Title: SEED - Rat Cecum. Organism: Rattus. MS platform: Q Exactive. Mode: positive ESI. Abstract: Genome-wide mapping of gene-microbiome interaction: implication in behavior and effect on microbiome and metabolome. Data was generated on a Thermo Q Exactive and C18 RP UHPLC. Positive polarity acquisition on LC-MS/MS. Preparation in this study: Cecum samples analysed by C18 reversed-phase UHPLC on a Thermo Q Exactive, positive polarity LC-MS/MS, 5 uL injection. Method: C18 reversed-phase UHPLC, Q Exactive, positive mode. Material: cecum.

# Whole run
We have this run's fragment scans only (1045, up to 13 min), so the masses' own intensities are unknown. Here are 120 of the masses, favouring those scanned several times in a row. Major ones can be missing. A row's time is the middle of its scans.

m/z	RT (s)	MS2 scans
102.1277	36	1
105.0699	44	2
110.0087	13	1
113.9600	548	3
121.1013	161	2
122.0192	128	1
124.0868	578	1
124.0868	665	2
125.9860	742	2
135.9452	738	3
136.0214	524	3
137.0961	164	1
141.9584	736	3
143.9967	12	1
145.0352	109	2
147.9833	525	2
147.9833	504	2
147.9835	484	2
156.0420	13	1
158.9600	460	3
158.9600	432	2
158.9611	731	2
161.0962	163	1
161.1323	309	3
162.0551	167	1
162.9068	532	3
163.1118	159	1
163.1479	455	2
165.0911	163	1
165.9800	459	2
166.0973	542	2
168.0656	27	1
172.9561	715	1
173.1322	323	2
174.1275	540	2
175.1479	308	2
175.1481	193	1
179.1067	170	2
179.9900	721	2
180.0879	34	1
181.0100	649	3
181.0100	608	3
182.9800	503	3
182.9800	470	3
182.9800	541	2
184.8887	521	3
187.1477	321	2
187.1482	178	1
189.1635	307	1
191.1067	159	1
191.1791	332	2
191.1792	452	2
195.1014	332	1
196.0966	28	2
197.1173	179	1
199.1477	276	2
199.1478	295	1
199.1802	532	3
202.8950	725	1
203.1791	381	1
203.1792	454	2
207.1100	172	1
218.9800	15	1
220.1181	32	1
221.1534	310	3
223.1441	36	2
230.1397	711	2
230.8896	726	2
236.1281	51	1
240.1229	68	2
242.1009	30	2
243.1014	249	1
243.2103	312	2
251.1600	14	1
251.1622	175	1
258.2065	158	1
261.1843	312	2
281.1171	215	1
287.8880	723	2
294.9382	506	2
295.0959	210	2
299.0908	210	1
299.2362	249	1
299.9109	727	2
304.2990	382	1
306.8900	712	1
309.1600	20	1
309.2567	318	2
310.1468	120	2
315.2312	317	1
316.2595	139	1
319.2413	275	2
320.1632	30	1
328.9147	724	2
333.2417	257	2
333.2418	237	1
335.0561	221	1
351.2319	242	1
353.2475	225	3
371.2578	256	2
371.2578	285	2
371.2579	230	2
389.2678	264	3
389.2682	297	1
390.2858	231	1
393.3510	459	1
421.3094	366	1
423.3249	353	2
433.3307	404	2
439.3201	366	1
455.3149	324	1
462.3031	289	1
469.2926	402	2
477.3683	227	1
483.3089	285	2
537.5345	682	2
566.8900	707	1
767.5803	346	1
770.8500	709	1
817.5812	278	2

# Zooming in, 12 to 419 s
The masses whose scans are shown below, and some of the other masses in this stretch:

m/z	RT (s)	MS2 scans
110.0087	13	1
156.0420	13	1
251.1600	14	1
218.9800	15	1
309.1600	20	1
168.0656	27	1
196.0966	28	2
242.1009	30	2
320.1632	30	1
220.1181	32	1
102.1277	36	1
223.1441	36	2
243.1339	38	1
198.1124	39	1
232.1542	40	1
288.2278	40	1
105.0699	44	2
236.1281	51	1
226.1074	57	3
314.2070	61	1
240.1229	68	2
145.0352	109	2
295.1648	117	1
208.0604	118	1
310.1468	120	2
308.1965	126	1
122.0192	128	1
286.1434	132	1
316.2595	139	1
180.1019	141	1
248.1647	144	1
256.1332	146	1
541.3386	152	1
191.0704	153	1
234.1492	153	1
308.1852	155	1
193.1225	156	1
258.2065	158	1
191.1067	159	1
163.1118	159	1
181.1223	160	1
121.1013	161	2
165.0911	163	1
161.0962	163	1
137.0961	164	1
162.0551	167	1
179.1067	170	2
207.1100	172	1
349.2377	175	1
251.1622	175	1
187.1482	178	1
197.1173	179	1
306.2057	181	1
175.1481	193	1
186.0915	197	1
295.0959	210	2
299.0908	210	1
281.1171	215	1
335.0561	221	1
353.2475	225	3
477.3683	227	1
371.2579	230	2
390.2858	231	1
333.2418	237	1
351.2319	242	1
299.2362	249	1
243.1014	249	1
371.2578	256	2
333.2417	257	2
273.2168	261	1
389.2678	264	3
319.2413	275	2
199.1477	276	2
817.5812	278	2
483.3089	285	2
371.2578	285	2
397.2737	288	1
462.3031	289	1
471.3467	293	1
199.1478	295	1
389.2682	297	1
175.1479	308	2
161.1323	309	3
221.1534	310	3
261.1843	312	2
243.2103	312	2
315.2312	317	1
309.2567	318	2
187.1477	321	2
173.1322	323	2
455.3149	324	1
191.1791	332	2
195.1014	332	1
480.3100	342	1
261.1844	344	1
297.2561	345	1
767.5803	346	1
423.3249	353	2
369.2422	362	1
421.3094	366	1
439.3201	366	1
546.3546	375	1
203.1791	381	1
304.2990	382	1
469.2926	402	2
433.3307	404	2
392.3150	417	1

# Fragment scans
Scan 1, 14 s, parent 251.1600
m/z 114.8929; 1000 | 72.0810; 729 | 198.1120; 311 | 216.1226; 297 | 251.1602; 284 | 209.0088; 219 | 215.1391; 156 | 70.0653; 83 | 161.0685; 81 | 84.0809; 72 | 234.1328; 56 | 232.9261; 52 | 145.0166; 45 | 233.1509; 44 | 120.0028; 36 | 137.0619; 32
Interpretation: Likely formula C10H22N2O5 ([M+H]+, ion C10H23N2O5+). Class: Organooxygen compounds.
Candidates for C10H22N2O5 [M+H]+, with the chance of each:
- NCCCCNCC(=O)C(O)C(O)C(O)CO (in silico) 0.08
- NCCCCNCC1(O)OCC(O)C(O)C1O (in silico) 0.05
- NCCCCNCC1(O)OC(CO)C(O)C1O (in silico) 0.04
- other 0.83
Annotated peaks:
- 251.1602 = C10H23N2O5+ (precursor)
- 234.1328 = C10H20NO5+ (NH3 lost)
- 216.1226 = C10H18NO4+ (H2O + NH3 lost)
- 215.1391 = C10H19N2O3+ (2 H2O lost)
- 198.1120 = C10H16NO3+ (2 H2O + NH3 lost)
- 84.0809 = C5H10N+
- 72.0810 = C4H10N+
- 70.0653 = C4H8N+

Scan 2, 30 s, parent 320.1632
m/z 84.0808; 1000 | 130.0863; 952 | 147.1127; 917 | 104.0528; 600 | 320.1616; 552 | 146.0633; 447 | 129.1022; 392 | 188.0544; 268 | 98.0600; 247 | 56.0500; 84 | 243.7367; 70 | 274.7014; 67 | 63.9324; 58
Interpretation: Ranked ion formulas (unconfirmed): C13H26N3O4S+ 0.70. If right, neutral C13H25N3O4S, [M+H]+. Assuming C13H26N3O4S+: fragment formulas: 147.1127 C6H15N2O2+, 146.0633 C6H12NOS+, 130.0863 C6H12NO2+, 129.1022 C6H13N2O+, 104.0528 C4H10NS+, 98.0600 C5H8NO+, 84.0808 C5H10N+, 56.0500 C3H6N+. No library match.

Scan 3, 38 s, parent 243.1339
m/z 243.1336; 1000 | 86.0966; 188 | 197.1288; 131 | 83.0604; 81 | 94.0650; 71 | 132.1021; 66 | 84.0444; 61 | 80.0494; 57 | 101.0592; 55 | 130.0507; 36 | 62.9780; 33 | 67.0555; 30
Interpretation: The ion is C11H19N2O4+. Class: Carboxylic acids and derivatives.
Annotated peaks:
- 243.1336 = C11H19N2O4+ (precursor)
- 197.1288 = C10H17N2O2+ (CH2O2 lost)
- 132.1021 = C6H14NO2+
- 130.0507 = C5H8NO3+
- 101.0592 = C5H9O2+
- 94.0650 = C6H8N+
- 86.0966 = C5H12N+
- 84.0444 = C4H6NO+
- 83.0604 = C4H7N2+
- 80.0494 = C5H6N+

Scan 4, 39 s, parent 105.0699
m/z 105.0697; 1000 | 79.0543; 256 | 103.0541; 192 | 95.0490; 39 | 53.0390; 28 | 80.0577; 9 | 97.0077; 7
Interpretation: The ion is C8H9+.
Annotated peaks:
- 105.0697 = C8H9+ (precursor)
- 79.0543 = C6H7+ (C2H2 lost)
- 53.0390 = C4H5+ (C4H4 lost)

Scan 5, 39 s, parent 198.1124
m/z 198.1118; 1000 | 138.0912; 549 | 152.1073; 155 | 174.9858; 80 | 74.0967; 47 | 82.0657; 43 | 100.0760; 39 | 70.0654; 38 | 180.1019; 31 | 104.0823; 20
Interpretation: The ion is C10H16NO3+.
Annotated peaks:
- 198.1118 = C10H16NO3+ (precursor)
- 180.1019 = C10H14NO2+ (H2O lost)
- 152.1073 = C9H14NO+ (CH2O2 lost)
- 138.0912 = C8H12NO+ (C2H4O2 lost)
- 100.0760 = C5H10NO+ (C5H6O2 lost)
- 82.0657 = C5H8N+
- 74.0967 = C4H12N+
- 70.0654 = C4H8N+

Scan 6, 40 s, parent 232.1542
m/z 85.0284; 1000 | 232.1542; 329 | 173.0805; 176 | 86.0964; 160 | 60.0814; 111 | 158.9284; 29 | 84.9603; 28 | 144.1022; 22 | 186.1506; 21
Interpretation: CAR 4:0, C11H21NO4, [M+H]+; acylcarnitine by its class-specific fragments.
Annotated peaks:
- 232.1542 = C11H22NO4+ (precursor)
- 173.0805 = C8H13O4+ (C3H9N lost)
- 86.0964 = C5H12N+
- 85.0284 = C4H5O2+
- 60.0814 = C3H10N+

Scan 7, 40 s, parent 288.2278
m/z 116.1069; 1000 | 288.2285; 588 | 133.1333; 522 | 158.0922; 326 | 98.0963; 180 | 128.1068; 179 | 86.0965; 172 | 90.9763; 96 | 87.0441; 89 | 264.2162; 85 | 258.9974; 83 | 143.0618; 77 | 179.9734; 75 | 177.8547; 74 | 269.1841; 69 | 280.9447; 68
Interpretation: Likely formula C14H29N3O3 ([M+H]+, ion C14H30N3O3+). Class: Carboxylic acids and derivatives.
Annotated peaks:
- 288.2285 = C14H30N3O3+ (precursor)
- 158.0922 = C6H12N3O2+
- 133.1333 = C6H17N2O+
- 128.1068 = C7H14NO+
- 116.1069 = C6H14NO+
- 98.0963 = C6H12N+
- 87.0441 = C4H7O2+
- 86.0965 = C5H12N+

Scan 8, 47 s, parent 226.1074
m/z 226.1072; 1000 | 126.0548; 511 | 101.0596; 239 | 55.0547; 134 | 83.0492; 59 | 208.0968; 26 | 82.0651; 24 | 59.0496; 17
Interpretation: Best ion formula, uncertain: C11H16NO4+.
Candidates for C11H15NO4 [M+H]+, with the chance of each:
- 5-(3-hydroxy-2-methyl-4-oxo-1-pyridinyl)pentanoic acid, Cc1c(O)c(=O)ccn1CCCCC(=O)O 0.35
- other 0.65
Annotated peaks:
- 226.1072 = C11H16NO4+ (precursor)
- 208.0968 = C11H14NO3+ (H2O lost)
- 126.0548 = C6H8NO2+
- 101.0596 = C5H9O2+
- 83.0492 = C5H7O+
- 82.0651 = C5H8N+
- 55.0547 = C4H7+

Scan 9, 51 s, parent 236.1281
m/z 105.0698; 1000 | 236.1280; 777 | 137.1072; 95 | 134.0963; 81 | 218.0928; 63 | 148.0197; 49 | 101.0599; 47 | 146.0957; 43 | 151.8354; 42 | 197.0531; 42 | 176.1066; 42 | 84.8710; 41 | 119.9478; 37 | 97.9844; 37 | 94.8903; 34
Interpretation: The ion is C13H18NO3+.
Annotated peaks:
- 236.1280 = C13H18NO3+ (precursor)
- 176.1066 = C11H14NO+ (C2H4O2 lost)
- 146.0957 = C10H12N+ (C3H6O3 lost)
- 134.0963 = C9H12N+
- 105.0698 = C8H9+
- 101.0599 = C5H9O2+

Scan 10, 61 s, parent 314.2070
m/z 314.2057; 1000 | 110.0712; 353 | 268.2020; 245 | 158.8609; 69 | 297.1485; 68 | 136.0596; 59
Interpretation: The ion is C15H28N3O4+.
Annotated peaks:
- 314.2057 = C15H28N3O4+ (precursor)
- 268.2020 = C14H26N3O2+ (CH2O2 lost)
- 136.0596 = C4H10NO4+
- 110.0712 = C5H8N3+

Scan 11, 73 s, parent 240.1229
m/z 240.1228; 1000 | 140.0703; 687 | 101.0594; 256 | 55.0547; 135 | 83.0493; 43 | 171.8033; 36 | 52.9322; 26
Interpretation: The ion is C12H18NO4+.
Candidates for C12H17NO4 [M+H]+, with the chance of each:
- CCc1c(O)c(=O)ccn1CCCCC(=O)O (in silico) 0.17
- other 0.83
Annotated peaks:
- 240.1228 = C12H18NO4+ (precursor)
- 140.0703 = C7H10NO2+
- 101.0594 = C5H9O2+
- 83.0493 = C5H7O+
- 55.0547 = C4H7+

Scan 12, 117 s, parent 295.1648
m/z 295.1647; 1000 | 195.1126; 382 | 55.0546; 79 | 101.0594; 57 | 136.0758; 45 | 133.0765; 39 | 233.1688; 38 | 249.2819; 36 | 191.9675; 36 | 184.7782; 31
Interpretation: The ion is C15H23N2O4+.
Annotated peaks:
- 295.1647 = C15H23N2O4+ (precursor)
- 195.1126 = C10H15N2O2+
- 136.0758 = C8H10NO+
- 133.0765 = C8H9N2+
- 101.0594 = C5H9O2+
- 55.0546 = C4H7+

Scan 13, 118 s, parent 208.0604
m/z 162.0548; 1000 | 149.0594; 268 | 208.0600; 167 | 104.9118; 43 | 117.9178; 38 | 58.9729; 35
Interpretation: The ion is C10H10NO4+.
Annotated peaks:
- 208.0600 = C10H10NO4+ (precursor)
- 162.0548 = C9H8NO2+ (CH2O2 lost)
- 149.0594 = C9H9O2+ (CHNO2 lost)

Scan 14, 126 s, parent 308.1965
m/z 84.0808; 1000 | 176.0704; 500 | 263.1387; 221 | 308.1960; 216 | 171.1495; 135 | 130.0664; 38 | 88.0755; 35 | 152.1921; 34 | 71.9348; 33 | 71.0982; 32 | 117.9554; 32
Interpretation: The ion is C16H26N3O3+.
Annotated peaks:
- 308.1960 = C16H26N3O3+ (precursor)
- 263.1387 = C14H19N2O3+ (C2H7N lost)
- 176.0704 = C10H10NO2+
- 171.1495 = C9H19N2O+
- 84.0808 = C5H10N+

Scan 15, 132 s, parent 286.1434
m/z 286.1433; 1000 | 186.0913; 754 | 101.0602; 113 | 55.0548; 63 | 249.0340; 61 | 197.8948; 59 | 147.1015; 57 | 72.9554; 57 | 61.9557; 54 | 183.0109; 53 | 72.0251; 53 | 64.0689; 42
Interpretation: The ion is C17H20NO3+.
Annotated peaks:
- 286.1433 = C17H20NO3+ (precursor)
- 186.0913 = C12H12NO+
- 147.1015 = C7H15O3+
- 101.0602 = C5H9O2+
- 55.0548 = C4H7+

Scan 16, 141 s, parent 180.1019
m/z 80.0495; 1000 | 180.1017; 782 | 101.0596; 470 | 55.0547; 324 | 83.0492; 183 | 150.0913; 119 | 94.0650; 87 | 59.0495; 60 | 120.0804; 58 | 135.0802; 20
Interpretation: The ion is C10H14NO2+.
Candidates for C10H14NO2 [M]+, with the chance of each:
- carboxybutylpyridinium, O=C(O)CCCC[n+]1ccccc1 0.29
- other 0.71
Annotated peaks:
- 180.1017 = C10H14NO2+ (precursor)
- 150.0913 = C9H12NO+ (CH2O lost)
- 120.0804 = C8H10N+ (C2H4O2 lost)
- 101.0596 = C5H9O2+ (C5H5N lost)
- 94.0650 = C6H8N+ (C4H6O2 lost)
- 83.0492 = C5H7O+ (C5H7NO lost)
- 80.0495 = C5H6N+
- 59.0495 = C3H7O+
- 55.0547 = C4H7+

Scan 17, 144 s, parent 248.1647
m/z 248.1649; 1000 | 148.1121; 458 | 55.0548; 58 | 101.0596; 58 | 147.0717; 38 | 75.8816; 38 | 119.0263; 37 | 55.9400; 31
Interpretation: The ion is C15H22NO2+.
Annotated peaks:
- 248.1649 = C15H22NO2+ (precursor)
- 148.1121 = C10H14N+
- 101.0596 = C5H9O2+
- 55.0548 = C4H7+

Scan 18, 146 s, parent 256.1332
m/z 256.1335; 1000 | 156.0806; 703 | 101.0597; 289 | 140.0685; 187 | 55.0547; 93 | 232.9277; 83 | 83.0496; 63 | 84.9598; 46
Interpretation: Likely formula C16H18NO2 ([M]+, ion C16H18NO2+). Class: Pyridines and derivatives.
Candidates for C16H18NO2 [M]+, with the chance of each:
- O=C(O)CCCC[n+]1ccc(-c2ccccc2)cc1 (in silico) 0.18
- O=C(O)CCCC[n+]1cccc(-c2ccccc2)c1 (in silico) 0.03
- other 0.79
Annotated peaks:
- 256.1335 = C16H18NO2+ (precursor)
- 156.0806 = C11H10N+
- 101.0597 = C5H9O2+
- 83.0496 = C5H7O+
- 55.0547 = C4H7+

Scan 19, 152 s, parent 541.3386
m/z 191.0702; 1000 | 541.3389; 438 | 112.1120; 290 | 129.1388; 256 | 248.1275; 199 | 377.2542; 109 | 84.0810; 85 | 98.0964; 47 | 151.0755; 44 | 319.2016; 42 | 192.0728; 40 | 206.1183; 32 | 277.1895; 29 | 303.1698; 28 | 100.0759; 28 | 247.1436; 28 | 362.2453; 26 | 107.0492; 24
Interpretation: Likely formula C30H44N4O5 ([M+H]+, ion C30H45N4O5+).
Annotated peaks:
- 541.3389 = C30H45N4O5+ (precursor)
- 377.2542 = C20H33N4O3+
- 319.2016 = C18H27N2O3+
- 248.1275 = C14H18NO3+
- 191.0702 = C11H11O3+
- 151.0755 = C9H11O2+
- 129.1388 = C7H17N2+
- 112.1120 = C7H14N+
- 98.0964 = C6H12N+
- 84.0810 = C5H10N+

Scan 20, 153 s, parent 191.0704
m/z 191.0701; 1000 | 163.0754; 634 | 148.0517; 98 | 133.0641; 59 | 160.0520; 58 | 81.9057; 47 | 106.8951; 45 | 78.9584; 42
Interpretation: The ion is C11H11O3+. Class: Cinnamic acids and derivatives.
Annotated peaks:
- 191.0701 = C11H11O3+ (precursor)
- 163.0754 = C10H11O2+ (CO lost)
- 148.0517 = C9H8O2+•
- 133.0641 = C9H9O+ (C2H2O2 lost)

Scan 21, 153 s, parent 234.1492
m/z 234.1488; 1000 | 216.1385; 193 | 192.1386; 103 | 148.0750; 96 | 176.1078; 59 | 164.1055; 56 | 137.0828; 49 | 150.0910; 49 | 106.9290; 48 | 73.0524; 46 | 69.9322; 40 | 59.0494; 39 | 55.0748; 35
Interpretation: The ion is C14H20NO2+.
Annotated peaks:
- 234.1488 = C14H20NO2+ (precursor)
- 216.1385 = C14H18NO+ (H2O lost)
- 192.1386 = C12H18NO+ (C2H2O lost)
- 176.1078 = C11H14NO+ (C3H6O lost)
- 150.0910 = C9H12NO+ (C5H8O lost)
- 148.0750 = C9H10NO+ (C5H10O lost)
- 137.0828 = C8H11NO+•
- 59.0494 = C3H7O+

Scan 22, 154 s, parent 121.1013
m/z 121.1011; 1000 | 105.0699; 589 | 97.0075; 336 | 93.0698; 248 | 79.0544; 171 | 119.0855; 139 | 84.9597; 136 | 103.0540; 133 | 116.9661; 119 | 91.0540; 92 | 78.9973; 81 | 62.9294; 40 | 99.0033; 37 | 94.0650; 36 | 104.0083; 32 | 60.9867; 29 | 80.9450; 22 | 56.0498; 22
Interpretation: The ion is C9H13+.
Annotated peaks:
- 121.1011 = C9H13+ (precursor)
- 105.0699 = C8H9+ (CH4 lost)
- 93.0698 = C7H9+ (C2H4 lost)
- 91.0540 = C7H7+ (C2H6 lost)
- 79.0544 = C6H7+ (C3H6 lost)

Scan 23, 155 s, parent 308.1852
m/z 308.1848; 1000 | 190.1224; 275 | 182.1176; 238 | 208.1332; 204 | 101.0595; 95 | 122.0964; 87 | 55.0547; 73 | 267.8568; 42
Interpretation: The ion is C17H26NO4+.
Annotated peaks:
- 308.1848 = C17H26NO4+ (precursor)
- 208.1332 = C12H18NO2+
- 190.1224 = C12H16NO+
- 182.1176 = C10H16NO2+
- 122.0964 = C8H12N+
- 101.0595 = C5H9O2+
- 55.0547 = C4H7+

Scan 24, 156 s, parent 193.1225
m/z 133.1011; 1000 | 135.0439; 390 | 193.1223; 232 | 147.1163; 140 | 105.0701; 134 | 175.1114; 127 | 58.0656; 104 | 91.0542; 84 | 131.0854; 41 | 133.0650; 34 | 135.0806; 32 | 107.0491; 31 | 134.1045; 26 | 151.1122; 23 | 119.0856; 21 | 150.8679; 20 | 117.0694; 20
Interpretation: The ion is C12H17O2+.
Candidates for C12H16O2 [M+H]+, with the chance of each:
- CC(=O)OC1CC2CC1C1CC=CC21 0.22
- C=C(C)C1C=CC2(C)OC(=O)CC2C1 0.06
- other 0.72
Annotated peaks:
- 193.1223 = C12H17O2+ (precursor)
- 175.1114 = C12H15O+ (H2O lost)
- 147.1163 = C11H15+ (CH2O2 lost)
- 135.0439 = C8H7O2+ (C4H10 lost)
- 133.1011 = C10H13+ (C2H4O2 lost)
- 131.0854 = C10H11+ (C2H6O2 lost)
- 105.0701 = C8H9+ (C4H8O2 lost)
- 91.0542 = C7H7+

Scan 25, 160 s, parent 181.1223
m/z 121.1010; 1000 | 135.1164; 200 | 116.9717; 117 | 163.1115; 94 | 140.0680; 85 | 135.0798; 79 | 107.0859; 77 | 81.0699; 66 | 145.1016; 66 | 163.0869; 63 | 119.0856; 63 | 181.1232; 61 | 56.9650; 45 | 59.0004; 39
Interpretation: The ion is C11H17O2+.
Annotated peaks:
- 181.1232 = C11H17O2+ (precursor)
- 163.1115 = C11H15O+ (H2O lost)
- 145.1016 = C11H13+ (2 H2O lost)
- 135.1164 = C10H15+ (CH2O2 lost)
- 135.0798 = C9H11O+ (C2H6O lost)
- 121.1010 = C9H13+ (C2H4O2 lost)
- 119.0856 = C9H11+ (C2H6O2 lost)
- 107.0859 = C8H11+ (C3H6O2 lost)
- 81.0699 = C6H9+

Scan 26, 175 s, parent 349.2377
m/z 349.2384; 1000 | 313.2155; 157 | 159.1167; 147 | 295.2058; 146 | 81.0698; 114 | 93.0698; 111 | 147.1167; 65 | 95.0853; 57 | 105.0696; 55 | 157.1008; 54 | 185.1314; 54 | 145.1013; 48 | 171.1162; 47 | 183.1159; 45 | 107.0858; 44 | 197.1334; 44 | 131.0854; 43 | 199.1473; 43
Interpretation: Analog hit: cholic acid | CC(CCC(=O)O)C1CCC2C3C(O)CC4CC(O)CCC4(C)C3CC(O)C12C | [M+H-H2O]+ | delta -42.0470 | -C3H6. That gives C21H33O4+. The scaffold is a hypothesis.
Annotated peaks:
- 349.2384 = C21H33O4+ (precursor)
- 313.2155 = C21H29O2+ (2 H2O lost)
- 295.2058 = C21H27O+ (3 H2O lost)
- 199.1473 = C15H19+
- 185.1314 = C14H17+
- 183.1159 = C14H15+
- 171.1162 = C13H15+
- 159.1167 = C12H15+
- 157.1008 = C12H13+
- 147.1167 = C11H15+
- 145.1013 = C11H13+
- 131.0854 = C10H11+
- 107.0858 = C8H11+
- 105.0696 = C8H9+
- 95.0853 = C7H11+
- 93.0698 = C7H9+
- 81.0698 = C6H9+

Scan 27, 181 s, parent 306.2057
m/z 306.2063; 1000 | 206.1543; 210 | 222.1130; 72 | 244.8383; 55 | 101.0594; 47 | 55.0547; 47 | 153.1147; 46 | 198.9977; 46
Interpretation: The ion is C18H28NO3+.
Annotated peaks:
- 306.2063 = C18H28NO3+ (precursor)
- 222.1130 = C12H16NO3+ (C6H12 lost)
- 206.1543 = C13H20NO+
- 101.0594 = C5H9O2+
- 55.0547 = C4H7+

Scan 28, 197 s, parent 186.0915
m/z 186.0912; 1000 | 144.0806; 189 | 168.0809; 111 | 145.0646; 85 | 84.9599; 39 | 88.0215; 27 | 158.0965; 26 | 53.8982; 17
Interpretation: The ion is C12H12NO+.
Annotated peaks:
- 186.0912 = C12H12NO+ (precursor)
- 168.0809 = C12H10N+ (H2O lost)
- 158.0965 = C11H12N+ (CO lost)
- 145.0646 = C10H9O+ (C2H3N lost)
- 144.0806 = C10H10N+ (C2H2O lost)

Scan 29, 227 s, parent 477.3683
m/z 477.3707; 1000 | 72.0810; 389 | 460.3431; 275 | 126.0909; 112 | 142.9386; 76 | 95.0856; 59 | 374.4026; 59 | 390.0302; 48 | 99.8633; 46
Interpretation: The ion is C28H49N2O4+. Class: Steroids and steroid derivatives.
Annotated peaks:
- 477.3707 = C28H49N2O4+ (precursor)
- 460.3431 = C28H46NO4+ (NH3 lost)
- 126.0909 = C7H12NO+
- 95.0856 = C7H11+
- 72.0810 = C4H10N+

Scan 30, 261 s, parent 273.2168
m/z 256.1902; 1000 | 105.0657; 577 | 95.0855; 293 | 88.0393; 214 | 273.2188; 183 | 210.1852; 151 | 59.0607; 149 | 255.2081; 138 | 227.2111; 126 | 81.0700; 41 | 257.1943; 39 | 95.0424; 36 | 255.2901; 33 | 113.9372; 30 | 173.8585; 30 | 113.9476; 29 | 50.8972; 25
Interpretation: Likely formula C14H28N2O3 ([M+H]+, ion C14H29N2O3+). Class: Carboxylic acids and derivatives.
Annotated peaks:
- 273.2188 = C14H29N2O3+ (precursor)
- 256.1902 = C14H26NO3+ (NH3 lost)
- 227.2111 = C13H27N2O+ (CH2O2 lost)
- 210.1852 = C13H24NO+ (CH5NO2 lost)
- 105.0657 = C3H9N2O2+
- 95.0855 = C7H11+
- 88.0393 = C3H6NO2+
- 81.0700 = C6H9+
- 59.0607 = C2H7N2+

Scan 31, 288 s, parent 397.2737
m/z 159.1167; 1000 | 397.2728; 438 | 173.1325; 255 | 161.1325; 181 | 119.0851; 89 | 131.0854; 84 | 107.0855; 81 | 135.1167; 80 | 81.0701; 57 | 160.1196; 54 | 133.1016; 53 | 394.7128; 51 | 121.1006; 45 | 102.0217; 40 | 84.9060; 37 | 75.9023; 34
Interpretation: Best ion formula, uncertain: C26H37O3+.
Annotated peaks:
- 397.2728 = C26H37O3+ (precursor)
- 173.1325 = C13H17+
- 161.1325 = C12H17+
- 159.1167 = C12H15+
- 135.1167 = C10H15+
- 133.1016 = C10H13+
- 131.0854 = C10H11+
- 121.1006 = C9H13+
- 119.0851 = C9H11+
- 107.0855 = C8H11+
- 81.0701 = C6H9+

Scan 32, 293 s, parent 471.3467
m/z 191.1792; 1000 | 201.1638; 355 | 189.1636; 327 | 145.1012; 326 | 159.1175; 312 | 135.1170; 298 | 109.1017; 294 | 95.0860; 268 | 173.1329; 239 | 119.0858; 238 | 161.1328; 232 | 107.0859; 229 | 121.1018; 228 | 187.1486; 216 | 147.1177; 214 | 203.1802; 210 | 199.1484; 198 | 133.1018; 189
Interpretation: Likely formula C30H46O4 ([M+H]+, ion C30H47O4+). Class: Prenol lipids.
Annotated peaks:
- 203.1802 = C15H23+
- 201.1638 = C15H21+
- 199.1484 = C15H19+
- 191.1792 = C14H23+
- 189.1636 = C14H21+
- 187.1486 = C14H19+
- 173.1329 = C13H17+
- 161.1328 = C12H17+
- 159.1175 = C12H15+
- 145.1012 = C11H13+
- 135.1170 = C10H15+
- 133.1018 = C10H13+
- 121.1018 = C9H13+
- 119.0858 = C9H11+
- 109.1017 = C8H13+
- 107.0859 = C8H11+
- 95.0860 = C7H11+

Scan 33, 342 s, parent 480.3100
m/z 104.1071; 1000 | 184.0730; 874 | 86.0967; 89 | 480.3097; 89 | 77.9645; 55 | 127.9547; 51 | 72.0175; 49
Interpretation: Lipid: LPC 15:1 (C23H46NO7P, [M+H]+).
Annotated peaks:
- 480.3097 = C23H47NO7P+ (precursor)
- 184.0730 = C5H15NO4P+
- 104.1071 = C5H14NO+
- 86.0967 = C5H12N+

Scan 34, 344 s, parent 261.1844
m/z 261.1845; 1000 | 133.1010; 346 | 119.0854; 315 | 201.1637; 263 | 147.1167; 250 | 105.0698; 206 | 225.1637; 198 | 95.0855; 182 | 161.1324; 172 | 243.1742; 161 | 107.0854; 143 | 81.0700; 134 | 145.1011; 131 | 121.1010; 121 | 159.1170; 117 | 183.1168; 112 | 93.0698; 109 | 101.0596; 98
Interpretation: Level 3: related to the [M+H-H2O]+ ion of Walleminone, C=C1CC(O)C(O)C(C)C(=O)CC2C1CC2(C)C, with +C2H2 (+26.0157 Da). That gives C17H25O2+. Most simply C2H2 more (two carbons and a double bond), position undetermined. The formula is firmer than the structure.
Annotated peaks:
- 261.1845 = C17H25O2+ (precursor)
- 243.1742 = C17H23O+ (H2O lost)
- 225.1637 = C17H21+ (2 H2O lost)
- 201.1637 = C15H21+ (C2H4O2 lost)
- 183.1168 = C14H15+
- 161.1324 = C12H17+
- 159.1170 = C12H15+
- 147.1167 = C11H15+
- 145.1011 = C11H13+
- 133.1010 = C10H13+
- 121.1010 = C9H13+
- 119.0854 = C9H11+
- 107.0854 = C8H11+
- 105.0698 = C8H9+
- 95.0855 = C7H11+
- 93.0698 = C7H9+
- 81.0700 = C6H9+

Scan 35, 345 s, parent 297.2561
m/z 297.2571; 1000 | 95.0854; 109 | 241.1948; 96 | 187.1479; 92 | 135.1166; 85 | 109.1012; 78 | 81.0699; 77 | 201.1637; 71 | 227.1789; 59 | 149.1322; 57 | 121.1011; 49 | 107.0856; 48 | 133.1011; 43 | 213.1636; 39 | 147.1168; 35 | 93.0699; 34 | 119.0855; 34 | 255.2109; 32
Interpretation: The ion is C22H33+.
Annotated peaks:
- 297.2571 = C22H33+ (precursor)
- 255.2109 = C19H27+ (C3H6 lost)
- 241.1948 = C18H25+ (C4H8 lost)
- 227.1789 = C17H23+ (C5H10 lost)
- 213.1636 = C16H21+ (C6H12 lost)
- 201.1637 = C15H21+ (C7H12 lost)
- 187.1479 = C14H19+
- 149.1322 = C11H17+
- 147.1168 = C11H15+
- 135.1166 = C10H15+
- 133.1011 = C10H13+
- 121.1011 = C9H13+
- 119.0855 = C9H11+
- 109.1012 = C8H13+
- 107.0856 = C8H11+
- 95.0854 = C7H11+
- 93.0699 = C7H9+
- 81.0699 = C6H9+

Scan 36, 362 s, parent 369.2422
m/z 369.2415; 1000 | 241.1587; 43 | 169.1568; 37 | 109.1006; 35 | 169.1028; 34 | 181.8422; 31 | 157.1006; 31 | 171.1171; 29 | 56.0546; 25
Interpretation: Best ion formula, uncertain: C24H33O3+.
Candidates for C24H32O3 [M+H]+, with the chance of each:
- CCC12CCC3C4CCC(=O)C=C4C(CO)CC3C1C1CC1C21C=CCO1 0.22
- CC12CCC=CC1=CC(CO)C1C2CCC2(C)C1C1CC1C21CCC(=O)O1 0.08
- CCC1Cc2cc(CO)ccc2C2CCC3(C)C(CC4CC5OC5C43O)C12 0.07
- other 0.63
Annotated peaks:
- 369.2415 = C24H33O3+ (precursor)
- 241.1587 = C17H21O+
- 171.1171 = C13H15+
- 157.1006 = C12H13+
- 109.1006 = C8H13+

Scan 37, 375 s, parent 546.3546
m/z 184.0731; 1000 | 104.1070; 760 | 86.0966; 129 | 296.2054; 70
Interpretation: Probably LPC 20:3, C28H52NO7P, as [M+H]+.
Annotated peaks:
- 184.0731 = C5H15NO4P+
- 104.1070 = C5H14NO+
- 86.0966 = C5H12N+

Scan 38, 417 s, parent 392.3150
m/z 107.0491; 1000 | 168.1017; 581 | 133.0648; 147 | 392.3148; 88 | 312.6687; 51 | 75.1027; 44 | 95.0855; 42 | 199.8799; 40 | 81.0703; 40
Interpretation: Likely formula C24H41NO3 ([M+H]+, ion C24H42NO3+). Class: Benzene and substituted derivatives.
Candidates for C24H41NO3 [M+H]+, with the chance of each:
- CCCCCCCCCCCCCCC(=O)NC(CO)Cc1ccc(O)cc1 (in silico) 0.16
- other 0.84
Annotated peaks:
- 392.3148 = C24H42NO3+ (precursor)
- 168.1017 = C9H14NO2+
- 133.0648 = C9H9O+
- 107.0491 = C7H7O+
- 95.0855 = C7H11+

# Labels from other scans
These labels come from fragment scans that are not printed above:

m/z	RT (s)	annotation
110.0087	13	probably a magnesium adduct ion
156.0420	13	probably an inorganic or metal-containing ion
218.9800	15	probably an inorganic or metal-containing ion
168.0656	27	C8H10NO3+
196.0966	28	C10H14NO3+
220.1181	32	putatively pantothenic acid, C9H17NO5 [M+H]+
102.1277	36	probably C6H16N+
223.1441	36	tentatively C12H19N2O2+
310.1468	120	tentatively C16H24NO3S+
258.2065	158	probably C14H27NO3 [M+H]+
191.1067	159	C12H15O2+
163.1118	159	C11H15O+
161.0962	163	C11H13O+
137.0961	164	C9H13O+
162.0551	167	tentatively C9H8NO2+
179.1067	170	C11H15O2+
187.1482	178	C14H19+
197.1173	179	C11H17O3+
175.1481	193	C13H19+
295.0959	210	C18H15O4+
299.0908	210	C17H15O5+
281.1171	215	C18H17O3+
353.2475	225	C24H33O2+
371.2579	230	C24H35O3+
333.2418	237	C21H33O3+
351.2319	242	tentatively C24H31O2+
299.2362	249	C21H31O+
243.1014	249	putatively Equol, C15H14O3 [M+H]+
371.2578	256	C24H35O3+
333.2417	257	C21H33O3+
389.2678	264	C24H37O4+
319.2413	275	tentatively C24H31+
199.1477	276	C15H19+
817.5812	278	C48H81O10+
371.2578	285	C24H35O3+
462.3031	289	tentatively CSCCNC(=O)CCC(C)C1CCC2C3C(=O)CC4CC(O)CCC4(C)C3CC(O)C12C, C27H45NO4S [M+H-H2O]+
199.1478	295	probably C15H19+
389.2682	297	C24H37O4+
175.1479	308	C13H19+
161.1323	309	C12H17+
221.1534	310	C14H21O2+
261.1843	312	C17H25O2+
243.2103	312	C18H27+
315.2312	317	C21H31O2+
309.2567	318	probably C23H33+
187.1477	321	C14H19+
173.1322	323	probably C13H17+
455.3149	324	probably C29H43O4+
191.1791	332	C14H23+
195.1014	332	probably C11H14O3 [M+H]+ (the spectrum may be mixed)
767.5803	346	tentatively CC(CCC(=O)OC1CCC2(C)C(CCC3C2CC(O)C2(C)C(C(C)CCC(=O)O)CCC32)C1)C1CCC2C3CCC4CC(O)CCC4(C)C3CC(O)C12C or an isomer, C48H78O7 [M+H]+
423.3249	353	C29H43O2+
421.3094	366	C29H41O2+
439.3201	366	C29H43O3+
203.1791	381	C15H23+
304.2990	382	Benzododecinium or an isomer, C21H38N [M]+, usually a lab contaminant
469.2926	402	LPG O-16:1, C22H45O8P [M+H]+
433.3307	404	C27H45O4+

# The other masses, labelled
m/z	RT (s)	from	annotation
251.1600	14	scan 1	probably C10H22N2O5 [M+H]+
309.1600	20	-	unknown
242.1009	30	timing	probably [M+Na]+ of the molecule that gives 220.1181 (putatively pantothenic acid)
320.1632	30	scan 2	unknown
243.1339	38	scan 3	C11H19N2O4+
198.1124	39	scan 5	C10H16NO3+
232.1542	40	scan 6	CAR 4:0, C11H21NO4 [M+H]+
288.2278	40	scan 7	probably C14H29N3O3 [M+H]+
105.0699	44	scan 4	C8H9+
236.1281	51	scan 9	C13H18NO3+
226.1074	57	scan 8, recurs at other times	tentatively C11H16NO4+ (perhaps background, or a peak's tail)
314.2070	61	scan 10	C15H28N3O4+
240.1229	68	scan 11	C12H18NO4+
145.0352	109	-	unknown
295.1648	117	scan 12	C15H23N2O4+
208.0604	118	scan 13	C10H10NO4+
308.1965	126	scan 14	C16H26N3O3+
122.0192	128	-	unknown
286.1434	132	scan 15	C17H20NO3+
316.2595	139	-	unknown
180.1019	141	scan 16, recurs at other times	C10H14NO2+ (perhaps background, or a peak's tail)
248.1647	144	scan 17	C15H22NO2+
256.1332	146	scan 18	probably C16H18NO2 [M]+
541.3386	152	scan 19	probably C30H44N4O5 [M+H]+
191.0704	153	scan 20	C11H11O3+
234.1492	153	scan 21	C14H20NO2+
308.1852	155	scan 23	C17H26NO4+
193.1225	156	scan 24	C12H17O2+
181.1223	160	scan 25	C11H17O2+
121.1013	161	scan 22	C9H13+
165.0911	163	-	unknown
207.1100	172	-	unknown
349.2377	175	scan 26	C21H33O4+
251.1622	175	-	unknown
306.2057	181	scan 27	C18H28NO3+
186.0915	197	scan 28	C12H12NO+
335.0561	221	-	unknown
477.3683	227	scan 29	C28H49N2O4+
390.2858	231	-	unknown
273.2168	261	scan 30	probably C14H28N2O3 [M+H]+
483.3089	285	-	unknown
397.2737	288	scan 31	tentatively C26H37O3+
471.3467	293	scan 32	probably C30H46O4 [M+H]+
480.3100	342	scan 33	LPC 15:1, C23H46NO7P [M+H]+
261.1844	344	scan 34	C17H25O2+
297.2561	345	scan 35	C22H33+
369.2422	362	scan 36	tentatively C24H33O3+
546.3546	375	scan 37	likely LPC 20:3, C28H52NO7P [M+H]+
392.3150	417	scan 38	probably C24H41NO3 [M+H]+

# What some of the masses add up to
- At 32 s, 2 masses probably come from one molecule, putatively pantothenic acid (C9H17NO5): 220.1181 [M+H]+ and 242.1009 [M+Na]+.